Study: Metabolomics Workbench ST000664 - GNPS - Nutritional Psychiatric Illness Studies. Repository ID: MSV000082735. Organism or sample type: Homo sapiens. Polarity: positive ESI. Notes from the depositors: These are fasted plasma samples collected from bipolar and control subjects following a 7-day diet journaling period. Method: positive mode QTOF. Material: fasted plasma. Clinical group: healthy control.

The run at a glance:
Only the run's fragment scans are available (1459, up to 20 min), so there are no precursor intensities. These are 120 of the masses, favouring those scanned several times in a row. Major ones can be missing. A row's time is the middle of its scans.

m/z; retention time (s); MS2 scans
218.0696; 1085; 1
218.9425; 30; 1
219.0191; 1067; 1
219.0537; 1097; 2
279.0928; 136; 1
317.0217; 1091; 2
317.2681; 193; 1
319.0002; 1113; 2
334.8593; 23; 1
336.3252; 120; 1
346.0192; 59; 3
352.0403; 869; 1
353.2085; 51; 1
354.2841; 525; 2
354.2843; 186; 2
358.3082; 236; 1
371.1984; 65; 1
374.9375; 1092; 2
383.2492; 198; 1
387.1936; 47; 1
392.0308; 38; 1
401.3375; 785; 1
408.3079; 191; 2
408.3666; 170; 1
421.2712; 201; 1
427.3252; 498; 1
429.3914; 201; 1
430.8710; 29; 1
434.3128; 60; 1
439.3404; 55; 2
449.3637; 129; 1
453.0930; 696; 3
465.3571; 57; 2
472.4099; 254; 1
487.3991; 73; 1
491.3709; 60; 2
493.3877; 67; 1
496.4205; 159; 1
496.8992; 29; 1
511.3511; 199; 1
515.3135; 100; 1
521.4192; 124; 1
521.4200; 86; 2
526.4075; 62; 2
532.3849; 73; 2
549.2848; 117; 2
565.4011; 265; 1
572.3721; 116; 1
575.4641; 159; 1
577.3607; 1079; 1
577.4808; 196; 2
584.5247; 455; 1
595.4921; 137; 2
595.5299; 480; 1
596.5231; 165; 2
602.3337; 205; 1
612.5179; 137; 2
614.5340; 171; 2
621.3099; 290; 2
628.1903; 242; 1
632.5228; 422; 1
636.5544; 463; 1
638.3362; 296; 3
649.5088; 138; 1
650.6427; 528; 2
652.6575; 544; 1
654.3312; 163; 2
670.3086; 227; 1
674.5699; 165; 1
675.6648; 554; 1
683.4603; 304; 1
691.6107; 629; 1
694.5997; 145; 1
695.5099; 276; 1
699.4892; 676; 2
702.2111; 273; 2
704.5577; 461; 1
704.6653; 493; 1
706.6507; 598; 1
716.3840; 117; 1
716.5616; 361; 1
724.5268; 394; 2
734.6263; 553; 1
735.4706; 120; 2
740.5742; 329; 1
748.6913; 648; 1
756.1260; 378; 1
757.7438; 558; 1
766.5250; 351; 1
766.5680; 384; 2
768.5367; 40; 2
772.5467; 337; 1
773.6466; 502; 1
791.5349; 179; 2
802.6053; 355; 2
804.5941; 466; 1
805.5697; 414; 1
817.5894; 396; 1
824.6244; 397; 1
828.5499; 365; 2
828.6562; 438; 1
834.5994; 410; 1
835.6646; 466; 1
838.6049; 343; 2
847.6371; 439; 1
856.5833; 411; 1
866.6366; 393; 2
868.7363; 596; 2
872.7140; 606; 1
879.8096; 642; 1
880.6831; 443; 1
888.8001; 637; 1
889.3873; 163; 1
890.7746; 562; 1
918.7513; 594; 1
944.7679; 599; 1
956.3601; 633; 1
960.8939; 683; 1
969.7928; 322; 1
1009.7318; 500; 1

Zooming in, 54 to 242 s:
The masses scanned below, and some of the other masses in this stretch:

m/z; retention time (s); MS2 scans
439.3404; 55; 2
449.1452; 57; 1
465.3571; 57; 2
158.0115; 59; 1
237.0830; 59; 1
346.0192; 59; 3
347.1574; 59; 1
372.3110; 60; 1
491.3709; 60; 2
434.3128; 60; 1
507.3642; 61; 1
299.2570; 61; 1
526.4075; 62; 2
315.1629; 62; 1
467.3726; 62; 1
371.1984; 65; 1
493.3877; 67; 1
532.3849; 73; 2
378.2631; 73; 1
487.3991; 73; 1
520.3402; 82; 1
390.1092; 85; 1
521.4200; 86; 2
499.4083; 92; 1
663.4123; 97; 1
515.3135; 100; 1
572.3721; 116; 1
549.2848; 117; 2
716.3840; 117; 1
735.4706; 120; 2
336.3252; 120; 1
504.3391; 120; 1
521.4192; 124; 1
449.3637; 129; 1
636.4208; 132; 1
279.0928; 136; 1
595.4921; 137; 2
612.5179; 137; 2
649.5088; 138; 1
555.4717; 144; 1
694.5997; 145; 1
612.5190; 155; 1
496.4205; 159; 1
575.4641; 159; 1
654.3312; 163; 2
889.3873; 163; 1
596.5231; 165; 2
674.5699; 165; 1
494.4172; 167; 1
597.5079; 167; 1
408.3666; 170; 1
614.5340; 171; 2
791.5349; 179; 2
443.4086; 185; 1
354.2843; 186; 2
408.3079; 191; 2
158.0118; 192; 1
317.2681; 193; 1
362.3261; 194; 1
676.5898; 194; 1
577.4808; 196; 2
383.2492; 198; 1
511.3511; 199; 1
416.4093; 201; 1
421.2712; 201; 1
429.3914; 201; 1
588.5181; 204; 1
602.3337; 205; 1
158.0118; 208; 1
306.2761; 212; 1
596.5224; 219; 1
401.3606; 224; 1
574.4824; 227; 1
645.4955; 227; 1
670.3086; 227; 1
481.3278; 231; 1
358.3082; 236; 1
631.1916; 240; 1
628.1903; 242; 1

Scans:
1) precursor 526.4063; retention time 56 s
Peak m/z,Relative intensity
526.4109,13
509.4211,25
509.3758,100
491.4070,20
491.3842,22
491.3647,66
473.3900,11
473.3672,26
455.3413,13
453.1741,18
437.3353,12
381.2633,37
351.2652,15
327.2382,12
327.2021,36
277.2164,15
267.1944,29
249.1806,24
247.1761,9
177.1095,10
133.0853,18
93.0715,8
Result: Tentative composition C30H56NO6+. This ion alone may not settle the call.

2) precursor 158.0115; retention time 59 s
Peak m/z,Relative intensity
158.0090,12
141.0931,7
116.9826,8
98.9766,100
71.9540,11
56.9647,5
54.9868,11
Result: Likely inorganic or metal-containing ion. (p = 0.80)

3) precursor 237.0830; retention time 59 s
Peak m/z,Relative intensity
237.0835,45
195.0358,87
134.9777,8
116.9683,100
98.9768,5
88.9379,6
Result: Likely inorganic or metal-containing ion. (p = 0.93)

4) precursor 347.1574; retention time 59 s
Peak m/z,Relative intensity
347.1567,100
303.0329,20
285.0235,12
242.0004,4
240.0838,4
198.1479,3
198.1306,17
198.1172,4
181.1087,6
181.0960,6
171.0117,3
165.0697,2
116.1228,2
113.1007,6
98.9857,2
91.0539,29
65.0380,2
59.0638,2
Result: The ion is C22H23N2S+. A better scan would help confirm this.

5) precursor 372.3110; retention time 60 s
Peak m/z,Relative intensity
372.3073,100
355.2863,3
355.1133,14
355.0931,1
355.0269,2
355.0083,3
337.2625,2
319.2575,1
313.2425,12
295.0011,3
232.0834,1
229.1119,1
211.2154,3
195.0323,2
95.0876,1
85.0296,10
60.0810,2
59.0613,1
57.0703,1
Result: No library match. No confident formula. Losses from the precursor: NH3 to 355.2863. Small ions: 85.0296 C4H5O2+, 60.0810 C3H10N+, 59.0613 C2H7N2+, 57.0703 C4H9+. Commonly read as 85.0296 (the acylcarnitine marker), though other structures fit.

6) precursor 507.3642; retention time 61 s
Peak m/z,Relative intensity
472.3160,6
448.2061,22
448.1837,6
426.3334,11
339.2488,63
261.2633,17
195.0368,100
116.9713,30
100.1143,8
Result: Tentative composition C30H51O6+. A better scan would help confirm this.

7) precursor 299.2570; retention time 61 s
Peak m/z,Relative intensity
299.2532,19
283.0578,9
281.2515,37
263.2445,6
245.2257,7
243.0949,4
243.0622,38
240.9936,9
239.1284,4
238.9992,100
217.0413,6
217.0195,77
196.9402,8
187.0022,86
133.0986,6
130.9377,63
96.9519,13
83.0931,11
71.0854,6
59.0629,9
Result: Tentative composition C18H35O3+. Much of the strong signal is not assigned to this ion.

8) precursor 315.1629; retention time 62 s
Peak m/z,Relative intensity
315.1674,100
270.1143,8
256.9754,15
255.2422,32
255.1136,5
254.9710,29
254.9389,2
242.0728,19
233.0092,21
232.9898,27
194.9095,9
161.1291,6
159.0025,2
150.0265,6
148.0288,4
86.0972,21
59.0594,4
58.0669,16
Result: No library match. No confident formula. Small ions: 86.0972 C5H12N+, 59.0594 C2H7N2+. Commonly read as 86.0972 (leucine or isoleucine immonium), though other structures fit.

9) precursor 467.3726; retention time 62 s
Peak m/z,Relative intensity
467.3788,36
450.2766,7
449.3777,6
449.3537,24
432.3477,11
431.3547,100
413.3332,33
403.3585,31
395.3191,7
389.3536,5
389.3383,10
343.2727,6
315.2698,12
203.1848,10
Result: Tentative composition C28H51O5+. A better scan would help confirm this. (p = 0.78).
Ranked candidates for C28H50O5 [M+H]+: CC(C)C(C)CCC(C)C1CC(O)C2C3C(O)C(O)C4(O)CC(O)CCC4(C)C3CCC12C (11%); CC(CCC(C)C(C)(O)CO)C1CCC2C3CC(O)C4(O)CC(O)CCC4(C)C3CCC12C (5%); CC(C)C(C)CCC(C)C1CC(O)C2C3CC(O)C4(O)CC(O)CCC4(C)C3C(O)CC12C (4%); none of these (80%)
Peak assignments: 395.3191 C24H43O4+ (loss of C4H8O); 403.3585 C27H47O2+ (loss of CH2O2 + H2O); 431.3547 C28H47O3+ (loss of 2 H2O); 467.3788 C28H51O5+ precursor

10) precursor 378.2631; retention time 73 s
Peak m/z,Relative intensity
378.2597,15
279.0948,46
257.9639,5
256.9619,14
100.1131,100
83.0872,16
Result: Likely formula C22H35NO4 ([M+H]+, ion C22H36NO4+). (p = 0.94). Likely class: Benzene and substituted derivatives.
Peak assignments: 100.1131 C6H14N+

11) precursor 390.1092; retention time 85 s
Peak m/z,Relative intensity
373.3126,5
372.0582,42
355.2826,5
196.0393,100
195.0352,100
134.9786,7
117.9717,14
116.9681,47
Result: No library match. Candidate ion formulas, none certain: C16H19F3N3O3S+ 0.32.

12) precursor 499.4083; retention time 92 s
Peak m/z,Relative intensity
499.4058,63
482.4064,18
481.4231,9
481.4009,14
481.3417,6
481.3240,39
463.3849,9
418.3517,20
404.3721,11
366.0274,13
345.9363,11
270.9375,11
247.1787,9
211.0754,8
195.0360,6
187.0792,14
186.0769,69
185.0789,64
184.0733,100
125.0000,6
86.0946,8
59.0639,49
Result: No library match. No confident formula. Losses from the precursor: H2O to 481.4009.

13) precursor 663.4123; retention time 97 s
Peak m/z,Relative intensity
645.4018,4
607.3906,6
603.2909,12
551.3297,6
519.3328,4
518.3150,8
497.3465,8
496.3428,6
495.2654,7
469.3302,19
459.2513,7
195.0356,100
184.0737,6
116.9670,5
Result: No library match. Candidate ion formulas, none certain: C36H60N2O7P+ 0.21.

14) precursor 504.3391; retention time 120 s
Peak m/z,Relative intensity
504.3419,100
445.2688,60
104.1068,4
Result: A weak lead: LPC O-16:0, C24H52NO6P, [M+Na]+. (p = 0.59).
Peak assignments: 104.1068 C5H14NO+; 445.2688 C21H43NaO6P+ (loss of C3H9N); 504.3419 C24H52NNaO6P+ precursor

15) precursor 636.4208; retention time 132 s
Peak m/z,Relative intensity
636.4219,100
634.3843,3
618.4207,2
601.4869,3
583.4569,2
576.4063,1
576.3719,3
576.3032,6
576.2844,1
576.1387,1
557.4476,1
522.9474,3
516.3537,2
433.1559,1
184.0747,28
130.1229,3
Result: Tentative composition C32H63NO9P+. (p = 0.56). Likely class: Glycerophospholipids.
Peak assignments: 130.1229 C7H16NO+; 576.4063 C30H59NO7P+ (loss of C2H4O2); 636.4219 C32H63NO9P+ precursor

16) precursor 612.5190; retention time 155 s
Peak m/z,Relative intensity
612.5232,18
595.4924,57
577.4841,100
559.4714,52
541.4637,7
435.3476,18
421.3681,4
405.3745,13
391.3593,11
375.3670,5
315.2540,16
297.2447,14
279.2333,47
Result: Likely formula C36H66O6 ([M+NH4]+, ion C36H70NO6+). (p = 0.86).
Peak assignments: 279.2333 C18H31O2+; 297.2447 C18H33O3+; 315.2540 C18H35O4+; 391.3593 C26H47O2+; 405.3745 C27H49O2+; 421.3681 C27H49O3+ (loss of C9H21NO3); 541.4637 C36H61O3+; 559.4714 C36H63O4+ (loss of 2 H2O + NH3); 577.4841 C36H65O5+ (loss of H2O + NH3); 595.4924 C36H67O6+ (loss of NH3); 612.5232 C36H70NO6+ precursor

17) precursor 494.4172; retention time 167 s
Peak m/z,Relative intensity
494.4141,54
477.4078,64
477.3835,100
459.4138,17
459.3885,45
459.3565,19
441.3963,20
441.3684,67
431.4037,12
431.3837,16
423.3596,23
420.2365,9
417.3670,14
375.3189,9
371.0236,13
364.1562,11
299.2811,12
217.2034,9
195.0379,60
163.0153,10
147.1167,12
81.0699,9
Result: Tentative composition C30H56NO4+.

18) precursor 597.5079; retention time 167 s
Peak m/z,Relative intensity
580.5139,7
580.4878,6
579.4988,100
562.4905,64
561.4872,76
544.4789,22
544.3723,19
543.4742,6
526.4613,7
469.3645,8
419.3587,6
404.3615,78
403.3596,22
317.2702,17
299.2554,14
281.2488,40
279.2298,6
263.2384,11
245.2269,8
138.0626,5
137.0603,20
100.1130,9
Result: The ion is C36H69O6+. This ion alone may not settle the call. (p = 0.91).
Peak assignments: 137.0603 C8H9O2+; 245.2269 C18H29+; 263.2384 C18H31O+; 281.2488 C18H33O2+; 317.2702 C18H37O4+; 543.4742 C36H63O3+ (loss of 3 H2O); 561.4872 C36H65O4+ (loss of 2 H2O); 579.4988 C36H67O5+ (loss of H2O)

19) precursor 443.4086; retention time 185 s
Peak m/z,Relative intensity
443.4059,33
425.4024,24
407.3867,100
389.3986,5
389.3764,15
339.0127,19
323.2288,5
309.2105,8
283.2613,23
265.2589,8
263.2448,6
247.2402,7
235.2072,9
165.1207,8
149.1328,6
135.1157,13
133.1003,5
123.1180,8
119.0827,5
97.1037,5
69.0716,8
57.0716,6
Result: The ion is C27H55O4+. (p = 0.92).
Peak assignments: 123.1180 C9H15+; 133.1003 C10H13+; 149.1328 C11H17+; 235.2072 C16H27O+; 389.3764 C27H49O+ (loss of 3 H2O); 407.3867 C27H51O2+ (loss of 2 H2O); 425.4024 C27H53O3+ (loss of H2O); 443.4059 C27H55O4+ precursor

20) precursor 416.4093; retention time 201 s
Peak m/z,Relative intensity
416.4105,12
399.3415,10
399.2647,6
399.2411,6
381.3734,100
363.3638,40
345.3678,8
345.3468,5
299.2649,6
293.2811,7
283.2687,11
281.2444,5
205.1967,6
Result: Likely formula C25H50O3 ([M+NH4]+, ion C25H54NO3+). (p = 0.94). Likely class: Fatty Acyls.
Ranked candidates for C25H50O3 [M+NH4]+: 17-hydroxypentacosanoic acid, CCCCCCCCC(O)CCCCCCCCCCCCCCCC(=O)O (7%); 13-hydroxypentacosanoic acid, CCCCCCCCCCCCC(O)CCCCCCCCCCCC(=O)O (in silico) (7%); 16-hydroxypentacosanoic acid, CCCCCCCCCC(O)CCCCCCCCCCCCCCC(=O)O (6%); 18-hydroxypentacosanoic acid, CCCCCCCC(O)CCCCCCCCCCCCCCCCC(=O)O (5%); 15-Hydroxy-pentacosanoic acid, CCCCCCCCCCC(O)CCCCCCCCCCCCCC(=O)O (5%); none of these (70%)
Peak assignments: 205.1967 C15H25+; 363.3638 C25H47O+ (loss of 2 H2O + NH3); 381.3734 C25H49O2+ (loss of H2O + NH3); 416.4105 C25H54NO3+ precursor

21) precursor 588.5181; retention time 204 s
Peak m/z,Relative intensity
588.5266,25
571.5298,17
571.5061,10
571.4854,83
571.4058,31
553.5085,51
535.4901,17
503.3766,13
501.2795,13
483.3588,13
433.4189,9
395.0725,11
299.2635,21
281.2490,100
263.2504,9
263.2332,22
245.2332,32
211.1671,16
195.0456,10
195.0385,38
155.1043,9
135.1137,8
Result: Tentative composition C34H70NO6+.

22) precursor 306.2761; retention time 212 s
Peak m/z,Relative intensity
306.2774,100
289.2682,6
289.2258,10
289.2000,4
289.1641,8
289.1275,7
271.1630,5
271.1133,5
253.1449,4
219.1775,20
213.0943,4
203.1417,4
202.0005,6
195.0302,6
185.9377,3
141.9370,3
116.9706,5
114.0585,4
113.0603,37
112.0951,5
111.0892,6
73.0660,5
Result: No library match. No confident formula. Small ions: 73.0660 C4H9O+.

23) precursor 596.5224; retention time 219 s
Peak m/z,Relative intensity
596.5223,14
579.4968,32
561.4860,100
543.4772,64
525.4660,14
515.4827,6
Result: Tentative composition C36H70NO5+. (p = 0.76).
Peak assignments: 515.4827 C35H63O2+; 525.4660 C36H61O2+; 543.4772 C36H63O3+ (loss of 2 H2O + NH3); 561.4860 C36H65O4+ (loss of H2O + NH3); 579.4968 C36H67O5+ (loss of NH3); 596.5223 C36H70NO5+ precursor

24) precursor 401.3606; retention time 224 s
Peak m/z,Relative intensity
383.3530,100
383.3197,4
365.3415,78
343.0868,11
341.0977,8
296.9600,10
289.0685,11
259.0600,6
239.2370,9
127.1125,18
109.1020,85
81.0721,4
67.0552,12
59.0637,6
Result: Likely formula C24H48O4 ([M+H]+, ion C24H49O4+). (p = 0.97). Likely class: Fatty Acyls.
Peak assignments: 67.0552 C5H7+; 109.1020 C8H13+; 127.1125 C8H15O+; 239.2370 C16H31O+ (loss of C8H18O3); 365.3415 C24H45O2+ (loss of 2 H2O); 383.3530 C24H47O3+ (loss of H2O)

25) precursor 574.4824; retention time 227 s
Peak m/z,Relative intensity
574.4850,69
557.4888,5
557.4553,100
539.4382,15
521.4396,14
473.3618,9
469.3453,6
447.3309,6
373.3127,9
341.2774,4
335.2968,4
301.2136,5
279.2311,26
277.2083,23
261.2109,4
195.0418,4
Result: The ion is C36H64NO4+. (p = 0.99).
Peak assignments: 279.2311 C18H31O2+; 335.2968 C22H39O2+; 373.3127 C25H41O2+; 473.3618 C30H49O4+ (loss of C6H15N); 521.4396 C36H57O2+ (loss of 2 H2O + NH3); 557.4553 C36H61O4+ (loss of NH3); 574.4850 C36H64NO4+ precursor

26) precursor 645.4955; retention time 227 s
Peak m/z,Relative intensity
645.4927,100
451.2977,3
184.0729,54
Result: sphingomyelin; SM 30:2;O2; C35H69N2O6P; [M+H]+. Sum composition; the individual chains are not resolved.
Peak assignments: 184.0729 C5H15NO4P+; 645.4927 C35H70N2O6P+ precursor

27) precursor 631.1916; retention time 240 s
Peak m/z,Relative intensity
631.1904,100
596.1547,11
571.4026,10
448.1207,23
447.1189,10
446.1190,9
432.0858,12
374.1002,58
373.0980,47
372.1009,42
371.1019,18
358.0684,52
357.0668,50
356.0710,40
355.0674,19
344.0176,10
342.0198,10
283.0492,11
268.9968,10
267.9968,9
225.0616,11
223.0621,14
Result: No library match. No confident formula. Losses from the precursor: H2O + NH3 to 596.1547.

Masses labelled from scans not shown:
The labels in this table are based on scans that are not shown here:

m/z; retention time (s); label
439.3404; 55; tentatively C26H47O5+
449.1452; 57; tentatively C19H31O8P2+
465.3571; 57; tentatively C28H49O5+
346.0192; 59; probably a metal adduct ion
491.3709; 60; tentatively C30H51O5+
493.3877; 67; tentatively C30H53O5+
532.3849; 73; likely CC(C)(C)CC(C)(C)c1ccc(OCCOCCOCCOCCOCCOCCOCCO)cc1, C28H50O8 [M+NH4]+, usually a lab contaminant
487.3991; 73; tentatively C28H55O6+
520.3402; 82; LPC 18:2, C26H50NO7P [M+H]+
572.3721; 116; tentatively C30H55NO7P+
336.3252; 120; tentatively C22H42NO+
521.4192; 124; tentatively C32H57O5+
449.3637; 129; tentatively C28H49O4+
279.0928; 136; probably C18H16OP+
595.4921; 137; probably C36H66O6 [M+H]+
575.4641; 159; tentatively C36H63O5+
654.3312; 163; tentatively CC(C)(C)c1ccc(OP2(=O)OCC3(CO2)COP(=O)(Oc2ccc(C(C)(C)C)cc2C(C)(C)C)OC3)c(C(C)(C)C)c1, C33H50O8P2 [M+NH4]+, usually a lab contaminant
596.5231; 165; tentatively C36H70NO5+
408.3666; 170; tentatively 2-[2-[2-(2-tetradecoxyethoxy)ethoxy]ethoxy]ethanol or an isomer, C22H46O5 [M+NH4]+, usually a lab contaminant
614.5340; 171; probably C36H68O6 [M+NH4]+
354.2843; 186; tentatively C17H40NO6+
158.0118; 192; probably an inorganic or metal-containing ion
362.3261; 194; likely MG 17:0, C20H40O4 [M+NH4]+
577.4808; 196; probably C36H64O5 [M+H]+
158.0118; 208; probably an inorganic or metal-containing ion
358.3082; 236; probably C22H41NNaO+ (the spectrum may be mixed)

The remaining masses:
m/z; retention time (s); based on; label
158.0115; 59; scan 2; probably an inorganic or metal-containing ion
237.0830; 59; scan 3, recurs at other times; probably an inorganic or metal-containing ion (perhaps background, or a peak's tail)
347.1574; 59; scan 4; probably C22H23N2S+
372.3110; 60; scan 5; unknown
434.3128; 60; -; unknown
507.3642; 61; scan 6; tentatively C30H51O6+
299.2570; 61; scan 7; tentatively C18H35O3+ (the spectrum may be mixed)
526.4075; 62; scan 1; tentatively C30H56NO6+
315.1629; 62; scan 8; unknown
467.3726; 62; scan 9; tentatively C28H51O5+
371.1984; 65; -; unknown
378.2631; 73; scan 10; probably C22H35NO4 [M+H]+
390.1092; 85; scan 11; unknown
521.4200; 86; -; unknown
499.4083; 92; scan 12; unknown
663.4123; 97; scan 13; unknown
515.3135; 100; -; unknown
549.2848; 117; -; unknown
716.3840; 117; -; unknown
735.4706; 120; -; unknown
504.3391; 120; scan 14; tentatively LPC O-16:0, C24H52NO6P [M+Na]+
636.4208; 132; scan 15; tentatively C32H63NO9P+
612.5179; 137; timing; probably [M+NH4]+ of the molecule that gives 595.4921 (C36H66O6)
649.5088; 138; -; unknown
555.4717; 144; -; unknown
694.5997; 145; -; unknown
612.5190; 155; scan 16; probably C36H66O6 [M+NH4]+
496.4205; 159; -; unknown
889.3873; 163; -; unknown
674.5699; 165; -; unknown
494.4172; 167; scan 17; tentatively C30H56NO4+
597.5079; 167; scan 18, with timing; probably [M+H]+ of the molecule that gives 614.5340 (C36H68O6)
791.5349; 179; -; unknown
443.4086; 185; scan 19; C27H55O4+
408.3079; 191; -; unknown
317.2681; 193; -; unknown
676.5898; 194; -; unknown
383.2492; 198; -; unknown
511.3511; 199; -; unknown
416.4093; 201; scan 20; probably C25H50O3 [M+NH4]+
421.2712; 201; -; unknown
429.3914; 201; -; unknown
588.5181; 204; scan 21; tentatively C34H70NO6+
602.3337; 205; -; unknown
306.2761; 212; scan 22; unknown
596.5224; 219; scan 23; tentatively C36H70NO5+
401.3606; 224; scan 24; probably C24H48O4 [M+H]+
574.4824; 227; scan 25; C36H64NO4+
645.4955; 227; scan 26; SM 30:2;O2, C35H69N2O6P [M+H]+
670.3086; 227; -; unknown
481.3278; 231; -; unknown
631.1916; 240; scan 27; unknown
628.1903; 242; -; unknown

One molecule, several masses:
- At 137 s, 2 masses probably come from one molecule, C36H66O6: 595.4921 [M+H]+ and 612.5179 [M+NH4]+.
- At 171 s, 2 masses probably come from one molecule, C36H68O6: 614.5340 [M+NH4]+ and 597.5079 [M+H]+.